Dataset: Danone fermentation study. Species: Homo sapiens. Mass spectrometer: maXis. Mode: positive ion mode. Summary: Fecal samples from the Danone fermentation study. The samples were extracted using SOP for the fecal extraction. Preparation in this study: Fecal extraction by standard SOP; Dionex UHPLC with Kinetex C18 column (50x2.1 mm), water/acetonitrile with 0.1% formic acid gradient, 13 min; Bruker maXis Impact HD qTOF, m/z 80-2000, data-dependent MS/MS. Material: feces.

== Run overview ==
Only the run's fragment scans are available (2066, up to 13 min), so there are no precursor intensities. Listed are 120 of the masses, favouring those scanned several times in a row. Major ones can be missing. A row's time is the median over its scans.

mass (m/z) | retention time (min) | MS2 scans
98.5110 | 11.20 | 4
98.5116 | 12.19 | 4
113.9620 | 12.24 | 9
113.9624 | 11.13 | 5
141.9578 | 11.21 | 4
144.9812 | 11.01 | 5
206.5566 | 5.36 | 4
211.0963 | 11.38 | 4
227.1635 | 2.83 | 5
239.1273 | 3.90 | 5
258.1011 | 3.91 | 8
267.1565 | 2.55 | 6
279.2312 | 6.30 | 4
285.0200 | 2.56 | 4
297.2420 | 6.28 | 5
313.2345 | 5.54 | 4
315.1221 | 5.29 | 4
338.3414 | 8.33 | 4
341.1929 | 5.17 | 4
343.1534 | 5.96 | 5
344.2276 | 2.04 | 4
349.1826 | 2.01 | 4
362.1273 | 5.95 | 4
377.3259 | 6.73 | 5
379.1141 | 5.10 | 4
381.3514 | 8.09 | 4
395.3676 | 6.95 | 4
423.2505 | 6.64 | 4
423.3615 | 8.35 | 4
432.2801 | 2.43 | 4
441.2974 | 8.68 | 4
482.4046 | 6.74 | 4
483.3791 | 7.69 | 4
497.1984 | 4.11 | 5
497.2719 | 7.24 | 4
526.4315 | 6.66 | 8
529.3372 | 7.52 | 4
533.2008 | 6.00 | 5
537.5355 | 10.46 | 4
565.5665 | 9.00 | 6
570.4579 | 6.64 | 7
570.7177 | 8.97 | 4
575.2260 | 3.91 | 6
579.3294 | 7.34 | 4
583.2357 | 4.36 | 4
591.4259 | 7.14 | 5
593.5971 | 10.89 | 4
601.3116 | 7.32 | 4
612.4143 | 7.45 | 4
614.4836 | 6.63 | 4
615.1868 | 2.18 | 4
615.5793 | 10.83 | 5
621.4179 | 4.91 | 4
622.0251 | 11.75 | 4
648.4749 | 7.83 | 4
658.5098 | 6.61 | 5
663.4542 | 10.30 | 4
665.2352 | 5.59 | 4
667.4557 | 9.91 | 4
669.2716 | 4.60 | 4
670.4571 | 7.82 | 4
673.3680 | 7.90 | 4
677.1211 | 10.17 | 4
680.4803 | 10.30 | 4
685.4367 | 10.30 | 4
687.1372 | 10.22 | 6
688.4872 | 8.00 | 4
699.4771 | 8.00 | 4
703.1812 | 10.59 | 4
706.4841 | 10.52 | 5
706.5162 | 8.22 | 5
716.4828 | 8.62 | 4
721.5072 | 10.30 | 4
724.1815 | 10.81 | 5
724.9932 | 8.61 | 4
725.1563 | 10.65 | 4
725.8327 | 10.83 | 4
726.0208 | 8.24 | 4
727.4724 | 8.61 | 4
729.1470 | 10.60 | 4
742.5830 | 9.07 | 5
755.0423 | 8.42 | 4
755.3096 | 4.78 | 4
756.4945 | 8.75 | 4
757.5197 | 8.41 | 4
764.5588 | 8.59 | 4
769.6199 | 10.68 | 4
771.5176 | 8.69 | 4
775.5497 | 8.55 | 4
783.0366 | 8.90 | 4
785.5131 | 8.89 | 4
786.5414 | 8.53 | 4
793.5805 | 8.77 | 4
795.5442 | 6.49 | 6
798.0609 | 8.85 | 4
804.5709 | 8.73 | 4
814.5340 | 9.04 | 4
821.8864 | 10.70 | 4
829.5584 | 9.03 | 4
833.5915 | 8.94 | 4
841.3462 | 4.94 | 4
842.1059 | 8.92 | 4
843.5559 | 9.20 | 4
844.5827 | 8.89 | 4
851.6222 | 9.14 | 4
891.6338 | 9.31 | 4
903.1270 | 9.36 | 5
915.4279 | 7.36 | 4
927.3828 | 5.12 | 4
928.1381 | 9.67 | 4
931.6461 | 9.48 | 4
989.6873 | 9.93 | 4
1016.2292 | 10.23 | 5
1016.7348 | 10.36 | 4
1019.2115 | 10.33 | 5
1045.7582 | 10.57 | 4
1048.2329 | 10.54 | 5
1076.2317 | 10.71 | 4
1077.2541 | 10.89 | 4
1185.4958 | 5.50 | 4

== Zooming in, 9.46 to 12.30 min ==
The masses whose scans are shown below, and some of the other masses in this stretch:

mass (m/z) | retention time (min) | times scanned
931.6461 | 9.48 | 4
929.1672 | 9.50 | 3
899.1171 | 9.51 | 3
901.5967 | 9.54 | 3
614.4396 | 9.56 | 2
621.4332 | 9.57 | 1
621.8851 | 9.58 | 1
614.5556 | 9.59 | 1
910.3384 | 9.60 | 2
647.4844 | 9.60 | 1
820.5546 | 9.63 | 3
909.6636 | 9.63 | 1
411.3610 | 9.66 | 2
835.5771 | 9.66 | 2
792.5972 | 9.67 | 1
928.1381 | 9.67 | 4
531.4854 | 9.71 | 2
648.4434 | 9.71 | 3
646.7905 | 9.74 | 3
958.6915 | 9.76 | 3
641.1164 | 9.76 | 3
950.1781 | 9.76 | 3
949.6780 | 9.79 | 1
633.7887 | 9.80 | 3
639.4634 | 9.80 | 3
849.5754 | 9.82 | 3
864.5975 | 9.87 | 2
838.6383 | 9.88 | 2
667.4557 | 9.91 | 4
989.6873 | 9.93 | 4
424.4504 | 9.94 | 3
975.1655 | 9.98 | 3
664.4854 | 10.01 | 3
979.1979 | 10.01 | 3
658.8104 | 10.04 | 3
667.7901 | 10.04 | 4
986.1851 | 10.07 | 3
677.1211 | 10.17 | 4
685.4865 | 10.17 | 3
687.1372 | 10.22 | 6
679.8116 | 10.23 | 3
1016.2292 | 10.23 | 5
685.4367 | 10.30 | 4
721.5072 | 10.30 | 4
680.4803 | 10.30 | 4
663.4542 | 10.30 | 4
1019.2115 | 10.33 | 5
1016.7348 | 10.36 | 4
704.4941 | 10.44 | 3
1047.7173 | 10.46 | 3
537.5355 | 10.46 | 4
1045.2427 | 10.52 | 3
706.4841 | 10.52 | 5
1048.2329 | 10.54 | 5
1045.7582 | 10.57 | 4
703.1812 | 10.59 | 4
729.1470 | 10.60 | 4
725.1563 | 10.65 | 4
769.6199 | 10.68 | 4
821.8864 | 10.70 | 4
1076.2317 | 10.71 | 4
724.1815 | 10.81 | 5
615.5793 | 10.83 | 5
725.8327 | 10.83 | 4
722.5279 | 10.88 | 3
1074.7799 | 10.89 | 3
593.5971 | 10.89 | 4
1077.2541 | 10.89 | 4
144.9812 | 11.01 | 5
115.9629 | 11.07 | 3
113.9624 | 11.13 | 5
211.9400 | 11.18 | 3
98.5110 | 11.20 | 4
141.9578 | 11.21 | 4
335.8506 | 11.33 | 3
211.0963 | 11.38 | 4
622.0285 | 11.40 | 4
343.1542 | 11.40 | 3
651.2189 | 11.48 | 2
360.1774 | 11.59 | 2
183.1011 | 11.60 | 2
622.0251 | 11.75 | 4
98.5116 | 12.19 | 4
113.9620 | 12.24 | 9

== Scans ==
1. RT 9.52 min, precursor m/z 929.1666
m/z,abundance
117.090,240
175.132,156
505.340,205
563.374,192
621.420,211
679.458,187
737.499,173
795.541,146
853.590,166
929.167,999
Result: Unknown.

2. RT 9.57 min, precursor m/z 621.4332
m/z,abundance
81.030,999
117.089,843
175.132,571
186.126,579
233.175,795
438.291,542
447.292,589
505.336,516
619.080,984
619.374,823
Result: Unknown.

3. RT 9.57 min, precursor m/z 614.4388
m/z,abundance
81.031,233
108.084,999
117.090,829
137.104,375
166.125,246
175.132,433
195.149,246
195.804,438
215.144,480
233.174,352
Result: Not annotated.

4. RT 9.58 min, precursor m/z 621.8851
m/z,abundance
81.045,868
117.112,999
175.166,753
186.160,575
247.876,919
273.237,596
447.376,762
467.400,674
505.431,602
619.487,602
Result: Fragments with one fitting formula: 117.112 C4H13N4+, 81.045 C4H5N2+.

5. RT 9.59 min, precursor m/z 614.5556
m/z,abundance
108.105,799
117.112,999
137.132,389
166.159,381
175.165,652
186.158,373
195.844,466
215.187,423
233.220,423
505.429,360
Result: Fragments with one fitting formula: 166.159 C11H20N+, 137.132 C10H17+.

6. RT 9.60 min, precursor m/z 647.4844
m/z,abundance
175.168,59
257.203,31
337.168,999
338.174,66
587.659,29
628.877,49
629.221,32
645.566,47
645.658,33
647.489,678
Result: Formula candidates: C34H67N2O9+ 0.11.

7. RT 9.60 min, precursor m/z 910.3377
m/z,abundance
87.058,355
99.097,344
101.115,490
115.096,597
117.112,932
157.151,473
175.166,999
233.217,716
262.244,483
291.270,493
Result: No annotation.

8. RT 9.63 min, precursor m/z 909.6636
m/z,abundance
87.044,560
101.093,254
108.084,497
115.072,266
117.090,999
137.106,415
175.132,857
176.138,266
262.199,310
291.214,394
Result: Fragments with one fitting formula: 87.044 C4H7O2+.

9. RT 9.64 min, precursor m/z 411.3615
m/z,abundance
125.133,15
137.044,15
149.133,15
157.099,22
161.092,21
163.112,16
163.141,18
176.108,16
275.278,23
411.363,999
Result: The ion is C29H47O+. This scan alone may not settle the call.

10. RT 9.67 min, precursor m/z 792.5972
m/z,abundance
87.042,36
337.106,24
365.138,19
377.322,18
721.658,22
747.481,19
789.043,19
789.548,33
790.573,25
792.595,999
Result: The ion is C44H83NNaO9+. Another ion of the same compound would help confirm this.

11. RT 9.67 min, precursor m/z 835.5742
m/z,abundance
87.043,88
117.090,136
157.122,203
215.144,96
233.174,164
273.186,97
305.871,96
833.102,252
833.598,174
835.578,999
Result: Fragments with one fitting formula: 157.122 C9H17O2+, 87.043 C4H7O2+.

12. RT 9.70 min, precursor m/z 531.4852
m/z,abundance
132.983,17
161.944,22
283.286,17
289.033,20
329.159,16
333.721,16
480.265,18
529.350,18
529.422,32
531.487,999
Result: The ion is C32H64N2NaO2+. Another ion of the same compound would help confirm this.

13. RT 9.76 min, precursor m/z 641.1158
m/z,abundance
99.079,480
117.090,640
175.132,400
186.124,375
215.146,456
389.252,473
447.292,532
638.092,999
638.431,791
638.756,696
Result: Best ion formula, uncertain: C30H25O16+. This scan alone may not settle the call. Some main peaks are unassigned, so the spectrum may be mixed.

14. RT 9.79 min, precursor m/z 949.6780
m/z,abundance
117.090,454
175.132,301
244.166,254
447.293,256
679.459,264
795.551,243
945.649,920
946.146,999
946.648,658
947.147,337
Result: Unassigned.

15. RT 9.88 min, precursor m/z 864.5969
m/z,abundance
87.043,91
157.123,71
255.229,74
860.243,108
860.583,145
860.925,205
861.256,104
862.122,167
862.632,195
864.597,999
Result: Fragments with one fitting formula: 157.123 C9H17O2+, 87.043 C4H7O2+.

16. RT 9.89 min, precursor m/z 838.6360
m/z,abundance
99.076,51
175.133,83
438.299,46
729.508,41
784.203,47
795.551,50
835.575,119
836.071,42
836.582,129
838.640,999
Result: Best ion formula, uncertain: C46H89NNaO10+. Another ion of the same compound would help confirm this.

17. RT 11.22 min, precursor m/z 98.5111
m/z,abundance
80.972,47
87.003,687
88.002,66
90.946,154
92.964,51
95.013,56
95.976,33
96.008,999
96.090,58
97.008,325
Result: No confident match or formula.

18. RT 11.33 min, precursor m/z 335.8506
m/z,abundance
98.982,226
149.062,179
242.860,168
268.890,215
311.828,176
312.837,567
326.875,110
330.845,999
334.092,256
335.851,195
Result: Likely inorganic or metal-containing ion. Confidence 0.65.

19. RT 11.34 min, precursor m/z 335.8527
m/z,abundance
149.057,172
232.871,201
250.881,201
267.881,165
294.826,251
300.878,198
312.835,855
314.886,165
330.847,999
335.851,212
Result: Likely inorganic or metal-containing ion. Confidence 0.65.

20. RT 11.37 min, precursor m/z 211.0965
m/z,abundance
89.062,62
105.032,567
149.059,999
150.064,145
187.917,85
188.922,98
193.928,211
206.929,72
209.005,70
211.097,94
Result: Likely 2-(2-Hydroxyethoxy)ethyl benzoate, O=C(OCCOCCO)c1ccccc1 (C11H14O4, [M+H]+). This scan alone may not settle the call. Confidence 0.72.
Assigned peaks:
- m/z 149.059 C9H9O2+ (loss of C2H6O2)
- m/z 211.097 precursor
Structure candidates for C11H14O4 [M+H]+, most likely first:
- 2-(2-Hydroxyethoxy)ethyl benzoate, O=C(OCCOCCO)c1ccccc1: 0.72
- something else: 0.28

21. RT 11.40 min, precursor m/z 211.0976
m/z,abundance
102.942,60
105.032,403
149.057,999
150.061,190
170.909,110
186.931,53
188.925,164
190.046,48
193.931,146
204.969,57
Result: Best ion formula, uncertain: C11H15O4+. This scan alone may not settle the call. Some main peaks are unassigned, so the spectrum may be mixed.

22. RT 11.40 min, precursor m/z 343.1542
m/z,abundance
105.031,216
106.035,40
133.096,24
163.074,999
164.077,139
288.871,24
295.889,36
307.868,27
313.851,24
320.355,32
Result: The ion is C20H23O5+. This scan alone may not settle the call.

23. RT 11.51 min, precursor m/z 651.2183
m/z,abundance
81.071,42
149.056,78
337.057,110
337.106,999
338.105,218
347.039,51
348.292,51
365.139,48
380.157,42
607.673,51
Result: The ion is C36H36NaO10+. This scan alone may not settle the call. Confidence 0.95.

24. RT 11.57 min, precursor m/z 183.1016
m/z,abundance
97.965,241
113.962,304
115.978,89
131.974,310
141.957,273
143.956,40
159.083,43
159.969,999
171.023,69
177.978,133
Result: Likely inorganic or metal-containing ion. Confidence 0.80.

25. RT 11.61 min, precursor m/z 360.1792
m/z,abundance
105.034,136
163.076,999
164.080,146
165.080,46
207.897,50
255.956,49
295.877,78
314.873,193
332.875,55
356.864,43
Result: Best ion formula, uncertain: C20H26NO5+. This scan alone may not settle the call. Confidence 0.90.
Assigned peaks:
- m/z 105.034 C7H5O+
- m/z 163.076 C10H11O2+

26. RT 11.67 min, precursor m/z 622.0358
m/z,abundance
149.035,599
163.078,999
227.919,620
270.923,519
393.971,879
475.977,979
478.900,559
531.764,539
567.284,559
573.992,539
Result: Likely inorganic or metal-containing ion. Confidence 0.65.

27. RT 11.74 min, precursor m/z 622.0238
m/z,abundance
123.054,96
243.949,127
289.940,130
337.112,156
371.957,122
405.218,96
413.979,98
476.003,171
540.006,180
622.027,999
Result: Likely inorganic or metal-containing ion. Confidence 0.65.

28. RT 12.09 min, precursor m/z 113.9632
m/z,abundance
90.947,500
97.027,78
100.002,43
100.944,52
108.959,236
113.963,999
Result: Likely iron adduct ion: FeC2H4NO+. This scan alone may not settle the call. Confidence 0.94.

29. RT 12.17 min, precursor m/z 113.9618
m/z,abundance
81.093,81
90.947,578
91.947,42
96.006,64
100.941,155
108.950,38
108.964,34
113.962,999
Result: Likely inorganic or metal-containing ion. This scan alone may not settle the call. Confidence 0.56.

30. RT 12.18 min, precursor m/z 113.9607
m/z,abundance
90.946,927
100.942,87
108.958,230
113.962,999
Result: Likely inorganic or metal-containing ion. This scan alone may not settle the call. Confidence 0.68.

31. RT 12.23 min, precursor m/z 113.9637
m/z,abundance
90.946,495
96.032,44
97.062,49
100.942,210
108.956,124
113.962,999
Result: Likely iron adduct ion: FeC2H4NO+. Confidence 0.96.

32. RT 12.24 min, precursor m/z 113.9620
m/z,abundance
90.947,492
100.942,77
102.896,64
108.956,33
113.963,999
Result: Likely inorganic or metal-containing ion. This scan alone may not settle the call. Confidence 0.72.

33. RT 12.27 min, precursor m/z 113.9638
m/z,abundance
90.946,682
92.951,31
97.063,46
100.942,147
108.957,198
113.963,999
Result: Likely iron adduct ion: FeC2H4NO+. Confidence 0.96.

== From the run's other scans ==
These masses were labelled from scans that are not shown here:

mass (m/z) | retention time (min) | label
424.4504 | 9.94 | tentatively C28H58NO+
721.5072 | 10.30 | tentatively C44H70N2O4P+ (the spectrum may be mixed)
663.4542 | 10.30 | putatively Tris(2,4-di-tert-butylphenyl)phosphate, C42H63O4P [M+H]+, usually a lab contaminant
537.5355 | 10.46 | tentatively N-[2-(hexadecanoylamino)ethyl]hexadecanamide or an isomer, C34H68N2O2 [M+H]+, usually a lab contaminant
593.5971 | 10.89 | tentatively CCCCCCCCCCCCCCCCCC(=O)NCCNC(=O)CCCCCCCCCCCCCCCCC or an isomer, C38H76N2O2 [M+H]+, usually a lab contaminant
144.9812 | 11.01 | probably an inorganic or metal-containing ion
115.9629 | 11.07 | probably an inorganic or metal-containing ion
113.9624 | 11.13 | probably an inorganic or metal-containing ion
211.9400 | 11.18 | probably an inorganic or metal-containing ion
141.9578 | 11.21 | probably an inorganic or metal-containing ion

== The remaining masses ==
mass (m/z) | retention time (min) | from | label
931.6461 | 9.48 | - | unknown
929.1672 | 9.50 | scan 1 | unknown
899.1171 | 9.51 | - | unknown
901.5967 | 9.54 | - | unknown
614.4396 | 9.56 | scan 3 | unknown
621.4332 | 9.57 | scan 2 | unknown
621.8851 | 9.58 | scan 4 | unknown
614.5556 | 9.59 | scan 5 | unknown
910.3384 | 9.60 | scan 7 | unknown
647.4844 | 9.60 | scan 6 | unknown
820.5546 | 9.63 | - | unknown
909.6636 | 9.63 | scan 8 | unknown
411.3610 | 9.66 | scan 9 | probably C29H47O+
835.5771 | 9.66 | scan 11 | unknown
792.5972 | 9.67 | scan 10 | probably C44H83NNaO9+
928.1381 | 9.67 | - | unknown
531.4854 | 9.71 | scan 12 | probably C32H64N2NaO2+
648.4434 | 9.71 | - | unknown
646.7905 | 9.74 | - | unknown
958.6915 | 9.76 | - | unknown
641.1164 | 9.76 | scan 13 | tentatively C30H25O16+ (the spectrum may be mixed)
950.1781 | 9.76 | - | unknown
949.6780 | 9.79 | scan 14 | unknown
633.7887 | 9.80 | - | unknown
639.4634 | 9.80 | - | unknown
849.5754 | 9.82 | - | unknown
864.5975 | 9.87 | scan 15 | unknown
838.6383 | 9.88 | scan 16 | tentatively C46H89NNaO10+
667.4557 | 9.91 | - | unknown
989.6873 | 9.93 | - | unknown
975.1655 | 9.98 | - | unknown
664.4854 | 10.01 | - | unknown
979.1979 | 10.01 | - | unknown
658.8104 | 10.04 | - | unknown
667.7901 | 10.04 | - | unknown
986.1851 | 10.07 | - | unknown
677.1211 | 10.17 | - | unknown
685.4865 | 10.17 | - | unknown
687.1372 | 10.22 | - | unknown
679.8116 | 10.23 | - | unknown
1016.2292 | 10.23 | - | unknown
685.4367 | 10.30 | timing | probably [M+Na]+ of the molecule that gives 663.4542 (putatively Tris(2,4-di-tert-butylphenyl)phosphate), usually a lab contaminant
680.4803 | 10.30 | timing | probably [M+NH4]+ of the molecule that gives 663.4542 (putatively Tris(2,4-di-tert-butylphenyl)phosphate), usually a lab contaminant
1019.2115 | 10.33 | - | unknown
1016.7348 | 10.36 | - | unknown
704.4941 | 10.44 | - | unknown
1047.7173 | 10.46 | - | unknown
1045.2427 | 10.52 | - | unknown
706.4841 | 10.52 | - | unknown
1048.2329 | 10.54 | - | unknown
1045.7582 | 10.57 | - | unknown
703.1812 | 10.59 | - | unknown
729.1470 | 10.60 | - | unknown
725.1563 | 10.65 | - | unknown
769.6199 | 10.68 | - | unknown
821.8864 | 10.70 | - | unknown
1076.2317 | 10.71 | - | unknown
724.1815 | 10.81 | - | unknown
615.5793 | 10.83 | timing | probably [M+Na]+ of the molecule that gives 593.5971 (C38H76N2O2), usually a lab contaminant
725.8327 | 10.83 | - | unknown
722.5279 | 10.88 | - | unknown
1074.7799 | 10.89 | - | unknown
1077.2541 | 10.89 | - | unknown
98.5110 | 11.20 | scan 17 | unknown
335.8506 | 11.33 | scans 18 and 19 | probably an inorganic or metal-containing ion
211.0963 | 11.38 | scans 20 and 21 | likely 2-(2-Hydroxyethoxy)ethyl benzoate, C11H14O4 [M+H]+, usually a lab contaminant
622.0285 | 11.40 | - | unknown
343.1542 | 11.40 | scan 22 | probably C20H23O5+
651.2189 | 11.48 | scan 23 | probably C36H36NaO10+
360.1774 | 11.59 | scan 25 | tentatively C20H26NO5+
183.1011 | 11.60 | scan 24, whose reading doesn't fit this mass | unknown
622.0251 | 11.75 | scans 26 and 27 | probably an inorganic or metal-containing ion
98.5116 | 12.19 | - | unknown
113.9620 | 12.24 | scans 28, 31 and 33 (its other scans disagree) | probably an iron adduct ion

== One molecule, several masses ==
- At 10.30 min, 3 masses probably come from one molecule, putatively Tris(2,4-di-tert-butylphenyl)phosphate (C42H63O4P), usually a lab contaminant: 663.4542 [M+H]+, 685.4367 [M+Na]+ and 680.4803 [M+NH4]+.
- At 10.89 min, 2 masses probably come from one molecule, tentatively CCCCCCCCCCCCCCCCCC(=O)NCCNC(=O)CCCCCCCCCCCCCCCCC or an isomer (C38H76N2O2), usually a lab contaminant: 593.5971 [M+H]+ and 615.5793 [M+Na]+.